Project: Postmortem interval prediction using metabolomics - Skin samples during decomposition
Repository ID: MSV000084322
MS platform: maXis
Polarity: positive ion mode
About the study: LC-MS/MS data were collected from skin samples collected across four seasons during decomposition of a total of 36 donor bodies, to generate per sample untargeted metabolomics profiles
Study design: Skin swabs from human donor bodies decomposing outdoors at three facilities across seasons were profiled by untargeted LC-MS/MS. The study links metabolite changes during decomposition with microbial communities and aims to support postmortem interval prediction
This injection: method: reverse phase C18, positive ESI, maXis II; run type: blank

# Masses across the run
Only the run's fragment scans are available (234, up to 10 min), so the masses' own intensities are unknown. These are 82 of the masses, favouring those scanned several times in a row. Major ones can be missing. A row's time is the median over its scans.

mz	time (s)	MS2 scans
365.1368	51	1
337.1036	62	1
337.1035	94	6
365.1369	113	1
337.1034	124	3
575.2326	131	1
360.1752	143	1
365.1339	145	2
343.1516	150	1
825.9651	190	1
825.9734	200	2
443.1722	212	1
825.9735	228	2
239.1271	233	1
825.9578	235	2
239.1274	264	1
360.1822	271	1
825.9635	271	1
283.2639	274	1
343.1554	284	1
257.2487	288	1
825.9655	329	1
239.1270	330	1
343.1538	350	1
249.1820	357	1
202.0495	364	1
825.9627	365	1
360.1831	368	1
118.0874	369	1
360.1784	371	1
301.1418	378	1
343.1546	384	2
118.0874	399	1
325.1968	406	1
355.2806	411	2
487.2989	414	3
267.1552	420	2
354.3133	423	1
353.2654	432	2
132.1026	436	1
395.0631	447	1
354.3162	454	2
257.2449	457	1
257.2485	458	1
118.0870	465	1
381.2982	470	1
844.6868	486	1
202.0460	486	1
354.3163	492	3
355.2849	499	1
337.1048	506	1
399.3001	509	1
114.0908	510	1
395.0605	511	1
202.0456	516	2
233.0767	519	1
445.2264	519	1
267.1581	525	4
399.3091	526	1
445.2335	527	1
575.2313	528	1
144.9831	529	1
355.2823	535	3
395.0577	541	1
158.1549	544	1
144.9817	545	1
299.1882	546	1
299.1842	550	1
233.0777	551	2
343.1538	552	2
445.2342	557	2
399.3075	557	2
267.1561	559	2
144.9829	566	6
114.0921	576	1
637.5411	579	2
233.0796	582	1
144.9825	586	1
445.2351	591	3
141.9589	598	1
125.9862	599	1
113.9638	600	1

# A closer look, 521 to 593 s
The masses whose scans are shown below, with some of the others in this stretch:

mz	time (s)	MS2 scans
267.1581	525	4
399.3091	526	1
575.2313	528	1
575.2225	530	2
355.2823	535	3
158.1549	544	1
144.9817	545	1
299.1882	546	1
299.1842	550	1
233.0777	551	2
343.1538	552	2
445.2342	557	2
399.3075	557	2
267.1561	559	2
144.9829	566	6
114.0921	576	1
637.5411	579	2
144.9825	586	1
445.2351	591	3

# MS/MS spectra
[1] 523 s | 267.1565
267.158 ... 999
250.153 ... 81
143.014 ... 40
Best ion formula, uncertain: C15H23O4+. This scan alone may not settle the call.

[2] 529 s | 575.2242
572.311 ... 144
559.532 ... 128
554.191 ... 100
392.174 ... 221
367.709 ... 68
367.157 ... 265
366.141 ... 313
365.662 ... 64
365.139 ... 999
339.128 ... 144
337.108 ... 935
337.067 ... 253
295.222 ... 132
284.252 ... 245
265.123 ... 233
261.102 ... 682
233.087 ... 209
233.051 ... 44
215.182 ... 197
C31H36NaO9+; most likely C31H36O9 as [M+Na]+. No structure assigned. This scan alone may not settle the call.
Peak formulas, by exact mass: 367.157: C22H23O5+; 337.067: C17H14NaO6+; 265.123: C18H17O2+; 215.182: C16H23+

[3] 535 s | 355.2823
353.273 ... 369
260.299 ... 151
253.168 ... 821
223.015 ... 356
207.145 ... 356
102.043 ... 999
Best ion formula, uncertain: C21H39O4+. This scan alone may not settle the call.

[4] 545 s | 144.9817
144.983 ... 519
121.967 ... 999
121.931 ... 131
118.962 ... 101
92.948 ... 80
Composition C5H2N2NaS+; not identified further. This scan alone may not settle the call. Much of the strong signal is not assigned to this ion.

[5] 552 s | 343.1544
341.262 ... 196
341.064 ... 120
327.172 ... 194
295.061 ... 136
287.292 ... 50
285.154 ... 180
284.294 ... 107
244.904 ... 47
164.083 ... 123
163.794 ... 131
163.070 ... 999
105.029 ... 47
Best ion formula, uncertain: C20H23O5+. Much of the strong signal is not assigned to this ion.

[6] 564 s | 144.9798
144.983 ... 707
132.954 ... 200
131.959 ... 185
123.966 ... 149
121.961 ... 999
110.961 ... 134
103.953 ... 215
Likely inorganic or metal-containing ion.

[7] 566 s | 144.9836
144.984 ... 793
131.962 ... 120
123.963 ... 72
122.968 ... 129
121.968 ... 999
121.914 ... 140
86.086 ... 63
Best ion formula, uncertain: C5H2N2NaS+. This scan alone may not settle the call. Much of the strong signal is not assigned to this ion.

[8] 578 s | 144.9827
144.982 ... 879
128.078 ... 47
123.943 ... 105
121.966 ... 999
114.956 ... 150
Composition C5H2N2NaS+; not identified further. Much of the strong signal is not assigned to this ion.

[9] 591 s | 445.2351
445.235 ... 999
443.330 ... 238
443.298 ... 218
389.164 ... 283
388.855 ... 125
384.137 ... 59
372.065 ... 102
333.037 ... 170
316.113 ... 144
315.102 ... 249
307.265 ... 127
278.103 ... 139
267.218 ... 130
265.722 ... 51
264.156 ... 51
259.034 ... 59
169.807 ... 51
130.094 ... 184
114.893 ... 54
Best ion formula, uncertain: C20H39NaO7P+. This scan alone may not settle the call. Much of the strong signal is not assigned to this ion.

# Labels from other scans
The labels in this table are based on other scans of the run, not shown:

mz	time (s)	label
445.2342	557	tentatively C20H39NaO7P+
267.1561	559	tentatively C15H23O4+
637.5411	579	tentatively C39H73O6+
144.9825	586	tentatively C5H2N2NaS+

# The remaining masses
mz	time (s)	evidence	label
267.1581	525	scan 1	tentatively C15H23O4+
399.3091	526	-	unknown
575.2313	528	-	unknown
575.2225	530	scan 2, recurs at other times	probably C31H36O9 [M+Na]+ (perhaps background, or a peak's tail)
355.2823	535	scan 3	tentatively C21H39O4+
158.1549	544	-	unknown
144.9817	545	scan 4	probably C5H2N2NaS+ (the spectrum may be mixed)
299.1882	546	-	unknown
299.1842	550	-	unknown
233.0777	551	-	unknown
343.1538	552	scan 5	tentatively C20H23O5+ (the spectrum may be mixed)
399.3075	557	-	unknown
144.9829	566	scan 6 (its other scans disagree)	probably an inorganic or metal-containing ion
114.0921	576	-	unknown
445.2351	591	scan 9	tentatively C20H39NaO7P+ (the spectrum may be mixed)